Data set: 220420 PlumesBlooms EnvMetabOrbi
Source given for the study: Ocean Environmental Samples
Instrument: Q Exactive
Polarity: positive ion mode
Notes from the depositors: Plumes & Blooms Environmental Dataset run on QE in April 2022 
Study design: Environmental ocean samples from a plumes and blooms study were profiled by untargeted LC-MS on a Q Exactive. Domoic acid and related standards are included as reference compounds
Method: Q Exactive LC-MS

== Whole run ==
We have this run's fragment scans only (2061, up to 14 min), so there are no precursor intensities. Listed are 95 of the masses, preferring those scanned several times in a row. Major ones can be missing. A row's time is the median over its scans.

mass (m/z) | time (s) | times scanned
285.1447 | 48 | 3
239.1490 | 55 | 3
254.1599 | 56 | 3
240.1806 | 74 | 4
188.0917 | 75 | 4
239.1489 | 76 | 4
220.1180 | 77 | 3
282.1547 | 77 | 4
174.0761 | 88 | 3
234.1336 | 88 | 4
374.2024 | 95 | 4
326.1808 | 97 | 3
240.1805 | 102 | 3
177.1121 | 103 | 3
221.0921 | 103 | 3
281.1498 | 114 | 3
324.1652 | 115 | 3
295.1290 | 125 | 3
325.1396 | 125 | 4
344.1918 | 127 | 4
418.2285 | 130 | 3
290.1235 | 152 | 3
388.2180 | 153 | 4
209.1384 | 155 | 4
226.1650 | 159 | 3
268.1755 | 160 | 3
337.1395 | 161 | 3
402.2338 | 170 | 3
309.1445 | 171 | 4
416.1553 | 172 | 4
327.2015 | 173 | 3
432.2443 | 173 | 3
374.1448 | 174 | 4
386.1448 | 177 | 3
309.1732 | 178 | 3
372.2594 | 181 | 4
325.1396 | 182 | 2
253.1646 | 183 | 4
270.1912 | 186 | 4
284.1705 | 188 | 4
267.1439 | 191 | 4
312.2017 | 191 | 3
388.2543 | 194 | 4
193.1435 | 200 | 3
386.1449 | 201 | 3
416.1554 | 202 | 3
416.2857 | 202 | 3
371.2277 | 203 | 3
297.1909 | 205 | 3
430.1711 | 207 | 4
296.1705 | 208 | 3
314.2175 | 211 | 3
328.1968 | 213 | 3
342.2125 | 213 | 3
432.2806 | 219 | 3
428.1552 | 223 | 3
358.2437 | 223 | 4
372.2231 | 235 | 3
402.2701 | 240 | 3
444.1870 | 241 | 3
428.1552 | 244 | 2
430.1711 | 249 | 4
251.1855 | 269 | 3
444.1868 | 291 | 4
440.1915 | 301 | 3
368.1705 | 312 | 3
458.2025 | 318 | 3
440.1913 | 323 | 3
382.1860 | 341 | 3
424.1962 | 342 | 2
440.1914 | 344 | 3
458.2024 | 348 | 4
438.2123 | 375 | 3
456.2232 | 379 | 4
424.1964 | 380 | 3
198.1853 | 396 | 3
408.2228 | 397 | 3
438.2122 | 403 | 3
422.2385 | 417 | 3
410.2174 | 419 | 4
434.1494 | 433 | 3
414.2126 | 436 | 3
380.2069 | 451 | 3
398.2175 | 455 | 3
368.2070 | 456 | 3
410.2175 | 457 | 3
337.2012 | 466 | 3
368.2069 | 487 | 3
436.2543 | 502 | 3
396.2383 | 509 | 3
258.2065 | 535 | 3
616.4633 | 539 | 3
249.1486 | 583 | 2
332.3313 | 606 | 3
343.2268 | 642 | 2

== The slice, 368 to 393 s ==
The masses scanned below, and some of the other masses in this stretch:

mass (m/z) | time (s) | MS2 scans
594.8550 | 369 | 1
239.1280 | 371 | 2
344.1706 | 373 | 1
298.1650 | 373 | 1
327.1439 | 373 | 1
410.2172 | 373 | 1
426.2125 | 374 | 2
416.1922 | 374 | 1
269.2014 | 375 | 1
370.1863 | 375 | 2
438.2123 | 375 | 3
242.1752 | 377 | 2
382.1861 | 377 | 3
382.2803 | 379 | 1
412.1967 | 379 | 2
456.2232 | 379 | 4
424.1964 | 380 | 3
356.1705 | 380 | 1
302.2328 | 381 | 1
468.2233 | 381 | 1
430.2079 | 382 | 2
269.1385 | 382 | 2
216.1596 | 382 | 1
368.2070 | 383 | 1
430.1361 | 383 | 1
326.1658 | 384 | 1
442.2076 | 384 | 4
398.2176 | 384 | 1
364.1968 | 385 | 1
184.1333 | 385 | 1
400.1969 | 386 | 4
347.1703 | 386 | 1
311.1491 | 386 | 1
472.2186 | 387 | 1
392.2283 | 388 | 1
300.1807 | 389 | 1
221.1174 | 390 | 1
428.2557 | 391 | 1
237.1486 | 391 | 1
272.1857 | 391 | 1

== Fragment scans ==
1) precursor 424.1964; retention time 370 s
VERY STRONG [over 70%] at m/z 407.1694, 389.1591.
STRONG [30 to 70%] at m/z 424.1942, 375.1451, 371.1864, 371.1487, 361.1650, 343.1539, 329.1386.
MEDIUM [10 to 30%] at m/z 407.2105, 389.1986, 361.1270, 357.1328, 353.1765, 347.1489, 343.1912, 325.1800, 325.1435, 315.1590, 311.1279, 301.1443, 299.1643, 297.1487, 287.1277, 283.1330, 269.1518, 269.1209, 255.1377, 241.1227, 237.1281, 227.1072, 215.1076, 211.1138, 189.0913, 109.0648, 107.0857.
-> Likely formula C21H26O8 ([M+NH4]+, ion C21H30NO8+).
Peak assignments: 107.0857 C8H11+; 109.0648 C7H9O+; 189.0913 C12H13O2+; 215.1076 C14H15O2+; 227.1072 C15H15O2+; 241.1227 C16H17O2+; 255.1377 C17H19O2+; 283.1330 C18H19O3+; 287.1277 C17H19O4+; 297.1487 C19H21O3+; 299.1643 C19H23O3+; 301.1443 C18H21O4+; 311.1279 C19H19O4+; 315.1590 C19H23O4+; 325.1435 C20H21O4+; 329.1386 C19H21O5+; 343.1539 C20H23O5+; 347.1489 C19H23O6+ (C2H7NO2 lost); 357.1328 C20H21O6+; 361.1650 C20H25O6+ (CH5NO2 lost); 371.1487 C21H23O6+ (2 H2O + NH3 lost); 375.1451 C20H23O7+; 389.1591 C21H25O7+ (H2O + NH3 lost); 407.1694 C21H27O8+ (NH3 lost); 424.1942 precursor

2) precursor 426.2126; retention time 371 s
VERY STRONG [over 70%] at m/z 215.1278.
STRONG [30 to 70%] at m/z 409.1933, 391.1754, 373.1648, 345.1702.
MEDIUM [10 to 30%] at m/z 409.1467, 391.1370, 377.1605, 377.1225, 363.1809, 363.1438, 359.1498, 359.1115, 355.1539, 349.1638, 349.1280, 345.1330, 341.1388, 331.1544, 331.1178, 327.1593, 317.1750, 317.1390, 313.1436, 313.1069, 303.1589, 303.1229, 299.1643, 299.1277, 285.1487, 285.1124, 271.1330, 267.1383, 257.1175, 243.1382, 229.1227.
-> Likely formula C21H28O8 ([M+NH4]+, ion C21H32NO8+).
Peak assignments: 215.1278 C11H19O4+; 229.1227 C15H17O2+; 243.1382 C16H19O2+; 267.1383 C18H19O2+; 285.1487 C18H21O3+; 299.1277 C18H19O4+; 299.1643 C19H23O3+; 303.1589 C18H23O4+; 313.1069 C18H17O5+; 313.1436 C19H21O4+; 317.1390 C18H21O5+; 317.1750 C19H25O4+; 327.1593 C20H23O4+; 331.1178 C18H19O6+; 331.1544 C19H23O5+; 341.1388 C20H21O5+; 345.1330 C19H21O6+; 345.1702 C20H25O5+; 349.1280 C18H21O7+; 349.1638 C19H25O6+ (C2H7NO2 lost); 355.1539 C21H23O5+; 359.1498 C20H23O6+; 363.1438 C19H23O7+; 363.1809 C20H27O6+ (CH5NO2 lost); 373.1648 C21H25O6+ (2 H2O + NH3 lost); 377.1605 C20H25O7+; 391.1754 C21H27O7+ (H2O + NH3 lost)

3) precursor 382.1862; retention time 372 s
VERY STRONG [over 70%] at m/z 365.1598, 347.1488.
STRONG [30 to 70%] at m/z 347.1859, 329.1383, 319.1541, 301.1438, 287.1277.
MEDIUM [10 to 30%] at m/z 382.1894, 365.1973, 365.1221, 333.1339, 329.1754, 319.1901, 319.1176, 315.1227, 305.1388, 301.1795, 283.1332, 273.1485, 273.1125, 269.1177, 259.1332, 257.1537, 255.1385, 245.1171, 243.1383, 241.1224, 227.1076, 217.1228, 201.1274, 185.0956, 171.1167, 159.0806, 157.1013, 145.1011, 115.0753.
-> Likely formula C19H24O7 ([M+NH4]+, ion C19H28NO7+).
Peak assignments: 115.0753 C6H11O2+; 145.1011 C11H13+; 157.1013 C12H13+; 159.0806 C11H11O+; 171.1167 C13H15+; 185.0956 C13H13O+; 201.1274 C14H17O+; 217.1228 C14H17O2+; 241.1224 C16H17O2+; 243.1383 C16H19O2+; 245.1171 C15H17O3+; 255.1385 C17H19O2+; 257.1537 C17H21O2+; 259.1332 C16H19O3+; 269.1177 C17H17O3+; 273.1125 C16H17O4+; 273.1485 C17H21O3+; 283.1332 C18H19O3+; 287.1277 C17H19O4+; 301.1438 C18H21O4+; 305.1388 C17H21O5+ (C2H7NO2 lost); 315.1227 C18H19O5+; 319.1176 C17H19O6+; 319.1541 C18H23O5+ (CH5NO2 lost); 329.1383 C19H21O5+ (2 H2O + NH3 lost); 333.1339 C18H21O6+; 347.1488 C19H23O6+ (H2O + NH3 lost); 365.1598 C19H25O7+ (NH3 lost); 382.1894 precursor

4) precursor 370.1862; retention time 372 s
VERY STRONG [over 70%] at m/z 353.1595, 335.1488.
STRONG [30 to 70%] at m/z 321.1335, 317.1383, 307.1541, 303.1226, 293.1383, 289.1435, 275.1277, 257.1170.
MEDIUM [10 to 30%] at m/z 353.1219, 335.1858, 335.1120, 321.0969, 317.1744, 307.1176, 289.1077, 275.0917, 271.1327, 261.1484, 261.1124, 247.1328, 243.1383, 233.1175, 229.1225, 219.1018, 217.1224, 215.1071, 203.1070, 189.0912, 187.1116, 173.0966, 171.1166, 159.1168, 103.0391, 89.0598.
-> Likely formula C18H24O7 ([M+NH4]+, ion C18H28NO7+).
Peak assignments: 89.0598 C4H9O2+; 103.0391 C4H7O3+; 159.1168 C12H15+; 171.1166 C13H15+; 173.0966 C12H13O+; 187.1116 C13H15O+; 189.0912 C12H13O2+; 203.1070 C13H15O2+; 217.1224 C14H17O2+; 219.1018 C13H15O3+; 229.1225 C15H17O2+; 233.1175 C14H17O3+; 243.1383 C16H19O2+; 247.1328 C15H19O3+; 257.1170 C16H17O3+; 261.1124 C15H17O4+; 261.1484 C16H21O3+; 271.1327 C17H19O3+; 275.0917 C15H15O5+; 275.1277 C16H19O4+; 289.1077 C16H17O5+; 289.1435 C17H21O4+; 293.1383 C16H21O5+ (C2H7NO2 lost); 303.1226 C17H19O5+; 307.1176 C16H19O6+; 307.1541 C17H23O5+ (CH5NO2 lost); 317.1383 C18H21O5+ (2 H2O + NH3 lost); 321.1335 C17H21O6+; 335.1488 C18H23O6+ (H2O + NH3 lost); 353.1595 C18H25O7+ (NH3 lost)

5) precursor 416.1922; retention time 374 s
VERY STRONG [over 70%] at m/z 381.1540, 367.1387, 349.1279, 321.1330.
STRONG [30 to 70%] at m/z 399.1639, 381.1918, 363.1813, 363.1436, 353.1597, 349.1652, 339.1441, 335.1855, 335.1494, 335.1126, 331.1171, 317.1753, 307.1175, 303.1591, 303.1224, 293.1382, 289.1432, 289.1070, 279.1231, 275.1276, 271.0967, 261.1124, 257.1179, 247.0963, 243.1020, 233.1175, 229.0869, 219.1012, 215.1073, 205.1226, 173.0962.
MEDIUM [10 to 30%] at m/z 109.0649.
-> Likely formula C19H26O9 ([M+NH4]+, ion C19H30NO9+).
Peak assignments: 109.0649 C7H9O+; 173.0962 C12H13O+; 205.1226 C13H17O2+; 215.1073 C14H15O2+; 219.1012 C13H15O3+; 233.1175 C14H17O3+; 257.1179 C16H17O3+; 271.0967 C16H15O4+; 275.1276 C16H19O4+; 279.1231 C15H19O5+; 289.1070 C16H17O5+; 289.1432 C17H21O4+; 293.1382 C16H21O5+; 303.1224 C17H19O5+; 303.1591 C18H23O4+; 307.1175 C16H19O6+; 321.1330 C17H21O6+; 331.1171 C18H19O6+; 335.1126 C17H19O7+; 335.1494 C18H23O6+; 339.1441 C17H23O7+ (C2H7NO2 lost); 349.1279 C18H21O7+; 353.1597 C18H25O7+ (CH5NO2 lost); 363.1436 C19H23O7+ (2 H2O + NH3 lost); 367.1387 C18H23O8+; 381.1540 C19H25O8+ (H2O + NH3 lost)

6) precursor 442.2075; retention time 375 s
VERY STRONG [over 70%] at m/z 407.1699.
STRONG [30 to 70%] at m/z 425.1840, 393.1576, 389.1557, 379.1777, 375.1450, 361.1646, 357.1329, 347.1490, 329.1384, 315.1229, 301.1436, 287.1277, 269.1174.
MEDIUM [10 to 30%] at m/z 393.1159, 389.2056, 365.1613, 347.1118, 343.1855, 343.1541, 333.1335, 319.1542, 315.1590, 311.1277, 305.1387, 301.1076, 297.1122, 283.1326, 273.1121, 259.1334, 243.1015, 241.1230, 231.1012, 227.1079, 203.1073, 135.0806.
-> The ion is C21H32NO9+.
Peak assignments: 135.0806 C9H11O+; 203.1073 C13H15O2+; 231.1012 C14H15O3+; 241.1230 C16H17O2+; 243.1015 C15H15O3+; 259.1334 C16H19O3+; 283.1326 C18H19O3+; 297.1122 C18H17O4+; 301.1436 C18H21O4+; 305.1387 C17H21O5+; 311.1277 C19H19O4+; 315.1229 C18H19O5+; 315.1590 C19H23O4+; 319.1542 C18H23O5+; 329.1384 C19H21O5+; 333.1335 C18H21O6+; 343.1541 C20H23O5+; 347.1118 C18H19O7+; 347.1490 C19H23O6+; 357.1329 C20H21O6+; 361.1646 C20H25O6+; 375.1450 C20H23O7+; 389.2056 C18H31NO8+•; 407.1699 C21H27O8+ (H2O + NH3 lost)

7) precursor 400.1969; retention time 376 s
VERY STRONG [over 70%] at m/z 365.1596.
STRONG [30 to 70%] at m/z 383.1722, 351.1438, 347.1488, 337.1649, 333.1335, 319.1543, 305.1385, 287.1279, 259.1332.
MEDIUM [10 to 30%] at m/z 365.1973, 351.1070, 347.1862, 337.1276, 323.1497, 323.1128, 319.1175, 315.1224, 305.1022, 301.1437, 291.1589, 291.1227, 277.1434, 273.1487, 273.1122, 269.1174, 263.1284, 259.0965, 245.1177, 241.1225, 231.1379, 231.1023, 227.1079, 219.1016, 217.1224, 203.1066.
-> Likely formula C19H26O8 ([M+NH4]+, ion C19H30NO8+).
Peak assignments: 203.1066 C13H15O2+; 217.1224 C14H17O2+; 219.1016 C13H15O3+; 231.1379 C15H19O2+; 241.1225 C16H17O2+; 259.1332 C16H19O3+; 263.1284 C15H19O4+; 269.1174 C17H17O3+; 273.1122 C16H17O4+; 273.1487 C17H21O3+; 277.1434 C16H21O4+; 287.1279 C17H19O4+; 291.1227 C16H19O5+; 291.1589 C17H23O4+; 301.1437 C18H21O4+; 305.1022 C16H17O6+; 305.1385 C17H21O5+; 315.1224 C18H19O5+; 319.1175 C17H19O6+; 319.1543 C18H23O5+; 323.1128 C16H19O7+; 323.1497 C17H23O6+ (C2H7NO2 lost); 333.1335 C18H21O6+; 337.1276 C17H21O7+; 337.1649 C18H25O6+ (CH5NO2 lost); 347.1488 C19H23O6+ (2 H2O + NH3 lost); 351.1438 C18H23O7+; 365.1596 C19H25O7+ (H2O + NH3 lost)

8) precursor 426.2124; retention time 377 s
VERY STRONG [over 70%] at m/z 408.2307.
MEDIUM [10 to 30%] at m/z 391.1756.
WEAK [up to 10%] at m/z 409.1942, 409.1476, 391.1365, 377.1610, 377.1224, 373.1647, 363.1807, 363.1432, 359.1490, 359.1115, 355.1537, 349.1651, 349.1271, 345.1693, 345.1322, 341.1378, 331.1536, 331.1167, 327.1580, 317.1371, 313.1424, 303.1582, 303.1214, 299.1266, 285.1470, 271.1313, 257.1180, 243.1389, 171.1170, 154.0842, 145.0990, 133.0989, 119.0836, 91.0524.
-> Likely formula C21H28O8 ([M+NH4]+, ion C21H32NO8+). Much of the strong signal is not assigned to this ion.

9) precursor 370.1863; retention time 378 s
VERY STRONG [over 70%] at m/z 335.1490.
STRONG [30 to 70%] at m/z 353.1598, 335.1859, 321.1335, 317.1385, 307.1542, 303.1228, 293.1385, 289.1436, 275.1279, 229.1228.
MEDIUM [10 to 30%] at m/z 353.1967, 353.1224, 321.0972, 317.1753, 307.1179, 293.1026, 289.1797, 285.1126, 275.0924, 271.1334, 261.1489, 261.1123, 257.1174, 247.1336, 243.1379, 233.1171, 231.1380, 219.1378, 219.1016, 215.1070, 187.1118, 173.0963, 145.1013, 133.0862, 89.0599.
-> Likely formula C18H24O7 ([M+NH4]+, ion C18H28NO7+).
Peak assignments: 89.0599 C4H9O2+; 133.0862 C6H13O3+; 145.1013 C11H13+; 173.0963 C12H13O+; 187.1118 C13H15O+; 219.1016 C13H15O3+; 219.1378 C14H19O2+; 229.1228 C15H17O2+; 231.1380 C15H19O2+; 233.1171 C14H17O3+; 243.1379 C16H19O2+; 247.1336 C15H19O3+; 257.1174 C16H17O3+; 261.1123 C15H17O4+; 261.1489 C16H21O3+; 271.1334 C17H19O3+; 275.0924 C15H15O5+; 275.1279 C16H19O4+; 285.1126 C17H17O4+; 289.1436 C17H21O4+; 293.1026 C15H17O6+; 293.1385 C16H21O5+ (C2H7NO2 lost); 303.1228 C17H19O5+; 307.1179 C16H19O6+; 307.1542 C17H23O5+ (CH5NO2 lost); 317.1385 C18H21O5+ (2 H2O + NH3 lost); 321.1335 C17H21O6+; 335.1490 C18H23O6+ (H2O + NH3 lost); 353.1598 C18H25O7+ (NH3 lost)

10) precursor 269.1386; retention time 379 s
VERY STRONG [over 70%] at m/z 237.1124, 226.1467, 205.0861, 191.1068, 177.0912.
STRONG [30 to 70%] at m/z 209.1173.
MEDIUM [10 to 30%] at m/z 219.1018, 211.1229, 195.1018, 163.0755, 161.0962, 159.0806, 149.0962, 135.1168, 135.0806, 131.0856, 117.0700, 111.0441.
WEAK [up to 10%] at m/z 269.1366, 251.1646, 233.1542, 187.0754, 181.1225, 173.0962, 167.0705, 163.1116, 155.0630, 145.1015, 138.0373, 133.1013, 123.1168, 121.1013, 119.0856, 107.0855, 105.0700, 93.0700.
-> Likely formula C14H20O5 ([M+H]+, ion C14H21O5+).
Peak assignments: 93.0700 C7H9+; 105.0700 C8H9+; 107.0855 C8H11+; 111.0441 C6H7O2+; 117.0700 C9H9+; 119.0856 C9H11+; 121.1013 C9H13+; 123.1168 C9H15+; 131.0856 C10H11+; 133.1013 C10H13+; 135.0806 C9H11O+; 135.1168 C10H15+; 145.1015 C11H13+; 149.0962 C10H13O+; 159.0806 C11H11O+; 161.0962 C11H13O+; 163.0755 C10H11O2+; 163.1116 C11H15O+; 167.0705 C9H11O3+; 173.0962 C12H13O+; 177.0912 C11H13O2+ (C3H8O3 lost); 181.1225 C11H17O2+ (C3H4O3 lost); 187.0754 C12H11O2+; 191.1068 C12H15O2+ (C2H6O3 lost); 195.1018 C11H15O3+ (C3H6O2 lost); 205.0861 C12H13O3+; 209.1173 C12H17O3+ (C2H4O2 lost); 219.1018 C13H15O3+; 237.1124 C13H17O4+ (CH4O lost); 269.1366 precursor

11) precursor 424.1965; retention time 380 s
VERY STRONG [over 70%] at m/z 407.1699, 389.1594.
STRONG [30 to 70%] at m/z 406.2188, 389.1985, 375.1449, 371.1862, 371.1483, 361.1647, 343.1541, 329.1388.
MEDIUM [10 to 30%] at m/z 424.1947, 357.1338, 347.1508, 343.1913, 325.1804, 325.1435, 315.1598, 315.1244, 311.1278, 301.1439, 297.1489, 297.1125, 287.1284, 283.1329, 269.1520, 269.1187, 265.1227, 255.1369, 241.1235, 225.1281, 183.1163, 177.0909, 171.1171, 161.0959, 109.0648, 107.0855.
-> Likely formula C21H26O8 ([M+NH4]+, ion C21H30NO8+).
Peak assignments: 107.0855 C8H11+; 109.0648 C7H9O+; 161.0959 C11H13O+; 171.1171 C13H15+; 177.0909 C11H13O2+; 183.1163 C14H15+; 225.1281 C16H17O+; 265.1227 C18H17O2+; 283.1329 C18H19O3+; 287.1284 C17H19O4+; 297.1125 C18H17O4+; 297.1489 C19H21O3+; 301.1439 C18H21O4+; 311.1278 C19H19O4+; 315.1598 C19H23O4+; 325.1435 C20H21O4+; 329.1388 C19H21O5+; 343.1541 C20H23O5+; 357.1338 C20H21O6+; 361.1647 C20H25O6+ (CH5NO2 lost); 371.1483 C21H23O6+ (2 H2O + NH3 lost); 375.1449 C20H23O7+; 389.1594 C21H25O7+ (H2O + NH3 lost); 407.1699 C21H27O8+ (NH3 lost); 424.1947 precursor

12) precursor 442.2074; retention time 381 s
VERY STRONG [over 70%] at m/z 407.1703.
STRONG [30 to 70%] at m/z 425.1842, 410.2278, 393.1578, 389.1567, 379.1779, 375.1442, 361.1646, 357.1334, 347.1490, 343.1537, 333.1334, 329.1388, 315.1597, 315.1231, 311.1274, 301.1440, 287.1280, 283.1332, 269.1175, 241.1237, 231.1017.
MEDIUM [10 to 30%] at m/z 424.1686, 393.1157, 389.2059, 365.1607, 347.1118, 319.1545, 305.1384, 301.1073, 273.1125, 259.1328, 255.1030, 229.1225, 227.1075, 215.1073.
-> The ion is C21H32NO9+.
Peak assignments: 215.1073 C14H15O2+; 227.1075 C15H15O2+; 229.1225 C15H17O2+; 231.1017 C14H15O3+; 259.1328 C16H19O3+; 283.1332 C18H19O3+; 301.1440 C18H21O4+; 305.1384 C17H21O5+; 311.1274 C19H19O4+; 315.1231 C18H19O5+; 315.1597 C19H23O4+; 319.1545 C18H23O5+; 329.1388 C19H21O5+; 333.1334 C18H21O6+; 343.1537 C20H23O5+; 347.1118 C18H19O7+; 347.1490 C19H23O6+; 357.1334 C20H21O6+; 361.1646 C20H25O6+; 365.1607 C19H25O7+ (C2H7NO2 lost); 375.1442 C20H23O7+; 389.2059 C18H31NO8+•; 407.1703 C21H27O8+ (H2O + NH3 lost)

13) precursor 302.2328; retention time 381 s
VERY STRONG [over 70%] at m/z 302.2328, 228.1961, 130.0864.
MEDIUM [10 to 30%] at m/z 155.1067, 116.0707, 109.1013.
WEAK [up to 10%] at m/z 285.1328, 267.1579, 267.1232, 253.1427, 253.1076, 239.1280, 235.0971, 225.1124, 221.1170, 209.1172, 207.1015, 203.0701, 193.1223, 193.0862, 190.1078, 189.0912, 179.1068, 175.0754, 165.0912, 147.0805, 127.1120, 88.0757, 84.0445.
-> Likely formula C16H31NO4 ([M+H]+, ion C16H32NO4+).
Peak assignments: 84.0445 C4H6NO+; 109.1013 C8H13+; 116.0707 C5H10NO2+; 130.0864 C6H12NO2+; 155.1067 C9H15O2+; 190.1078 C8H16NO4+; 228.1961 C13H26NO2+ (C3H6O2 lost); 302.2328 precursor

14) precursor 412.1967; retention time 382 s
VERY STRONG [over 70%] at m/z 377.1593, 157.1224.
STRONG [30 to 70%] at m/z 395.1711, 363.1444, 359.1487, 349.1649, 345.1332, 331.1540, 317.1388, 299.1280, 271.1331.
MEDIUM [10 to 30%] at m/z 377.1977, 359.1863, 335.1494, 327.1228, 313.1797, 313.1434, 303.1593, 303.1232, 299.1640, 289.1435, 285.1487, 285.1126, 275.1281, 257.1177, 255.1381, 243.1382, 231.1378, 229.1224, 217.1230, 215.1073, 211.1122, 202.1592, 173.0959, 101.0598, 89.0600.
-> Likely formula C20H26O8 ([M+NH4]+, ion C20H30NO8+).
Peak assignments: 89.0600 C4H9O2+; 101.0598 C5H9O2+; 157.1224 C9H17O2+; 173.0959 C12H13O+; 202.1592 C14H20N+; 211.1122 C15H15O+; 215.1073 C14H15O2+; 217.1230 C14H17O2+; 229.1224 C15H17O2+; 231.1378 C15H19O2+; 243.1382 C16H19O2+; 255.1381 C17H19O2+; 271.1331 C17H19O3+; 275.1281 C16H19O4+; 285.1126 C17H17O4+; 285.1487 C18H21O3+; 289.1435 C17H21O4+; 299.1280 C18H19O4+; 299.1640 C19H23O3+; 303.1232 C17H19O5+; 303.1593 C18H23O4+; 313.1434 C19H21O4+; 317.1388 C18H21O5+; 327.1228 C19H19O5+; 331.1540 C19H23O5+; 335.1494 C18H23O6+ (C2H7NO2 lost); 345.1332 C19H21O6+; 349.1649 C19H25O6+ (CH5NO2 lost); 359.1487 C20H23O6+ (2 H2O + NH3 lost); 363.1444 C19H23O7+; 377.1593 C20H25O7+ (H2O + NH3 lost); 395.1711 C20H27O8+ (NH3 lost)

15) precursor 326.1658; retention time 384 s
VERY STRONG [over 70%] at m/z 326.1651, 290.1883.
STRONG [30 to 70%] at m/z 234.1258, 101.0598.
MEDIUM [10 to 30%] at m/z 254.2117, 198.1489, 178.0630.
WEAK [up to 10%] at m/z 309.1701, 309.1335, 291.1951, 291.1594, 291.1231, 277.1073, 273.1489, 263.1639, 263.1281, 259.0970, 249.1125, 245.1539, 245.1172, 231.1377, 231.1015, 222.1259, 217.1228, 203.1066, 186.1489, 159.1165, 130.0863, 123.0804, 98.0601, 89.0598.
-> Precursor loses HCl to 290.1883. By mass alone: 101.0598 C5H9O2+, 98.0601 C5H8NO+.

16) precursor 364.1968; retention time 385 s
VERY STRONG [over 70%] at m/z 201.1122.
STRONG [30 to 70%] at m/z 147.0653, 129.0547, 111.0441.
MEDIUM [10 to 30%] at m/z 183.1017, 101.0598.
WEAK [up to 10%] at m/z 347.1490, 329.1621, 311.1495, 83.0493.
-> Tentatively 6-[4-(5-carboxypentanoyloxy)butoxy]-6-oxohexanoic acid, O=C(O)CCCCC(=O)OCCCCOC(=O)CCCCC(=O)O (C16H26O8, [M+NH4]+). Likely class: Carboxylic acids and derivatives.
Peak assignments: 83.0493 C5H7O+; 101.0598 C5H9O2+; 111.0441 C6H7O2+; 129.0547 C6H9O3+; 147.0653 C6H11O4+; 183.1017 C10H15O3+; 201.1122 C10H17O4+
Candidates for C16H26O8 [M+NH4]+, with the chance of each: 0.63 6-[4-(5-carboxypentanoyloxy)butoxy]-6-oxohexanoic acid, O=C(O)CCCCC(=O)OCCCCOC(=O)CCCCC(=O)O; 0.15 6-[3-(5-carboxypentanoyloxy)butoxy]-6-oxohexanoic acid, CC(CCOC(=O)CCCCC(=O)O)OC(=O)CCCCC(=O)O; 0.22 none of these

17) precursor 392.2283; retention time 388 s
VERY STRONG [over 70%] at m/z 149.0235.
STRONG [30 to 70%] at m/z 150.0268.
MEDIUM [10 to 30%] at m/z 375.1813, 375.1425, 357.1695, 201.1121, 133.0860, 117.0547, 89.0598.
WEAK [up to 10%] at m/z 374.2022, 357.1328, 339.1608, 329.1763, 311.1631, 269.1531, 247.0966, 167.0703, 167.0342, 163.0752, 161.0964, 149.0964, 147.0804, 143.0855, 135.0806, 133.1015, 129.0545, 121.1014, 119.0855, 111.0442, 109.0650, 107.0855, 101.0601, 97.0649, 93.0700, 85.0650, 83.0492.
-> By mass alone: 149.0964 C10H13O+, 135.0806 C9H11O+, 133.1015 C10H13+, 133.0860 C6H13O3+, 129.0545 C6H9O3+, 121.1014 C9H13+, 119.0855 C9H11+, 117.0547 C5H9O3+, 111.0442 C6H7O2+, 109.0650 C7H9O+, 107.0855 C8H11+, 101.0601 C5H9O2+, 97.0649 C6H9O+, 93.0700 C7H9+, 89.0598 C4H9O2+, 85.0650 C5H9O+, 83.0492 C5H7O+. Possible markers: 89.0598 (polyethylene glycol unit).

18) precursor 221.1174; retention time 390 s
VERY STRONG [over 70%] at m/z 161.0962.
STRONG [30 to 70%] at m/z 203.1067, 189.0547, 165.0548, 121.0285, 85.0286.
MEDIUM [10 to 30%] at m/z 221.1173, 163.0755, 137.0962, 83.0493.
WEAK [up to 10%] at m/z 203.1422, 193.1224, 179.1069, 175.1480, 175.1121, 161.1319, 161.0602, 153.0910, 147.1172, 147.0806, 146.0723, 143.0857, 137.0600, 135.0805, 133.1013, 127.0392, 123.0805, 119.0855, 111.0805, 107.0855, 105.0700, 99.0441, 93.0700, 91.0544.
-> Likely formula C13H16O3 ([M+H]+, ion C13H17O3+).
Peak assignments: 83.0493 C5H7O+; 85.0286 C4H5O2+; 105.0700 C8H9+; 121.0285 C7H5O2+; 127.0392 C6H7O3+ (C7H10 lost); 133.1013 C10H13+ (C3H4O3 lost); 137.0600 C8H9O2+ (C5H8O lost); 137.0962 C9H13O+ (C4H4O2 lost); 161.0602 C10H9O2+ (C3H8O lost); 161.0962 C11H13O+ (C2H4O2 lost); 163.0755 C10H11O2+ (C3H6O lost); 165.0548 C9H9O3+ (C4H8 lost); 175.1121 C12H15O+ (CH2O2 lost); 179.1069 C11H15O2+ (C2H2O lost); 203.1067 C13H15O2+ (H2O lost); 221.1173 precursor

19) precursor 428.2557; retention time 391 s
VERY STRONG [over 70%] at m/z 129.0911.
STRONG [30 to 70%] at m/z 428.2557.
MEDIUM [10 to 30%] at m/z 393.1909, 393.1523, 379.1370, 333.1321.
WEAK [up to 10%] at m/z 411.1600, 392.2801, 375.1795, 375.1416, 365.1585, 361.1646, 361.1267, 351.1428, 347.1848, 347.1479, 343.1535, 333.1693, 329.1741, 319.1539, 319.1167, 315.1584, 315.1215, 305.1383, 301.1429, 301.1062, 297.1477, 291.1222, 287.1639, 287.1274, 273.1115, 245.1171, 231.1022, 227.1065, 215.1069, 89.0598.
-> By mass alone: 129.0911 C7H13O2+, 89.0598 C4H9O2+.

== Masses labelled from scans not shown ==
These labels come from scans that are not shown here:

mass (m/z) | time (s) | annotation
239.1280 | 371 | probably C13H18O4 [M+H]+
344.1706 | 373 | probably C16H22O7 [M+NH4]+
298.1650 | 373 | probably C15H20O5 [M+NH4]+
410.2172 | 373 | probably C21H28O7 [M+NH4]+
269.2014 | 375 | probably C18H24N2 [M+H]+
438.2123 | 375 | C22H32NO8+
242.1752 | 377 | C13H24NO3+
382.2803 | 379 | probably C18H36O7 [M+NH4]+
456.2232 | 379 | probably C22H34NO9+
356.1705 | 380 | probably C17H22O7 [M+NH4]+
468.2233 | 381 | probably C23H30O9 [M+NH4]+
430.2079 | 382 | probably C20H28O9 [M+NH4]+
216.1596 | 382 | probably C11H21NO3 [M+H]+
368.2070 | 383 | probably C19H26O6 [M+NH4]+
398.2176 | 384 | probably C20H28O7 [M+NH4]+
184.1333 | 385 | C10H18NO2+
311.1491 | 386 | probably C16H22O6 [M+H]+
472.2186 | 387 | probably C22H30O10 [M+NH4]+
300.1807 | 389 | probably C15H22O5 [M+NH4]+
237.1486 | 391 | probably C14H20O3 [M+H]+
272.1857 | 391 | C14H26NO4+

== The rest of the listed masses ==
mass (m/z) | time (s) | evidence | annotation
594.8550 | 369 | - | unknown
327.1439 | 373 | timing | probably [M+H]+ of the molecule that gives 344.1706 (C16H22O7)
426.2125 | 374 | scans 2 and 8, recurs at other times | probably C21H28O8 [M+NH4]+ (perhaps background, or a peak's tail)
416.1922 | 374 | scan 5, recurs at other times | probably C19H26O9 [M+NH4]+ (perhaps background, or a peak's tail)
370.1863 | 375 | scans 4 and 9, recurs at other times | probably C18H24O7 [M+NH4]+ (perhaps background, or a peak's tail)
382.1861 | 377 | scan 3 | probably C19H24O7 [M+NH4]+
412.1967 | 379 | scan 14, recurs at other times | probably C20H26O8 [M+NH4]+ (perhaps background, or a peak's tail)
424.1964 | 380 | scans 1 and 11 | probably C21H26O8 [M+NH4]+
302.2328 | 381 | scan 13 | probably C16H31NO4 [M+H]+
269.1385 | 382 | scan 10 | probably C14H20O5 [M+H]+
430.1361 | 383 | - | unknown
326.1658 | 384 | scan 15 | unknown
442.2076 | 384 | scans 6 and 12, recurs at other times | C21H32NO9+ (perhaps background, or a peak's tail)
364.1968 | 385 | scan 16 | tentatively 6-[4-(5-carboxypentanoyloxy)butoxy]-6-oxohexanoic acid, C16H26O8 [M+NH4]+, usually a lab contaminant
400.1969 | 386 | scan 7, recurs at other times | probably C19H26O8 [M+NH4]+ (perhaps background, or a peak's tail)
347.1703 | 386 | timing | probably [M+H]+ of the molecule that gives 364.1968 (C16H26O8), usually a lab contaminant
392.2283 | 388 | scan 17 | unknown
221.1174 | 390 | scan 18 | probably C13H16O3 [M+H]+
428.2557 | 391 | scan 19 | unknown

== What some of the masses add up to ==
- At 373 s, 2 masses probably come from one molecule, C16H22O7: 344.1706 [M+NH4]+ and 327.1439 [M+H]+.
- At 385 s, 2 masses probably come from one molecule, tentatively 6-[4-(5-carboxypentanoyloxy)butoxy]-6-oxohexanoic acid (C16H26O8), usually a lab contaminant: 364.1968 [M+NH4]+ and 347.1703 [M+H]+.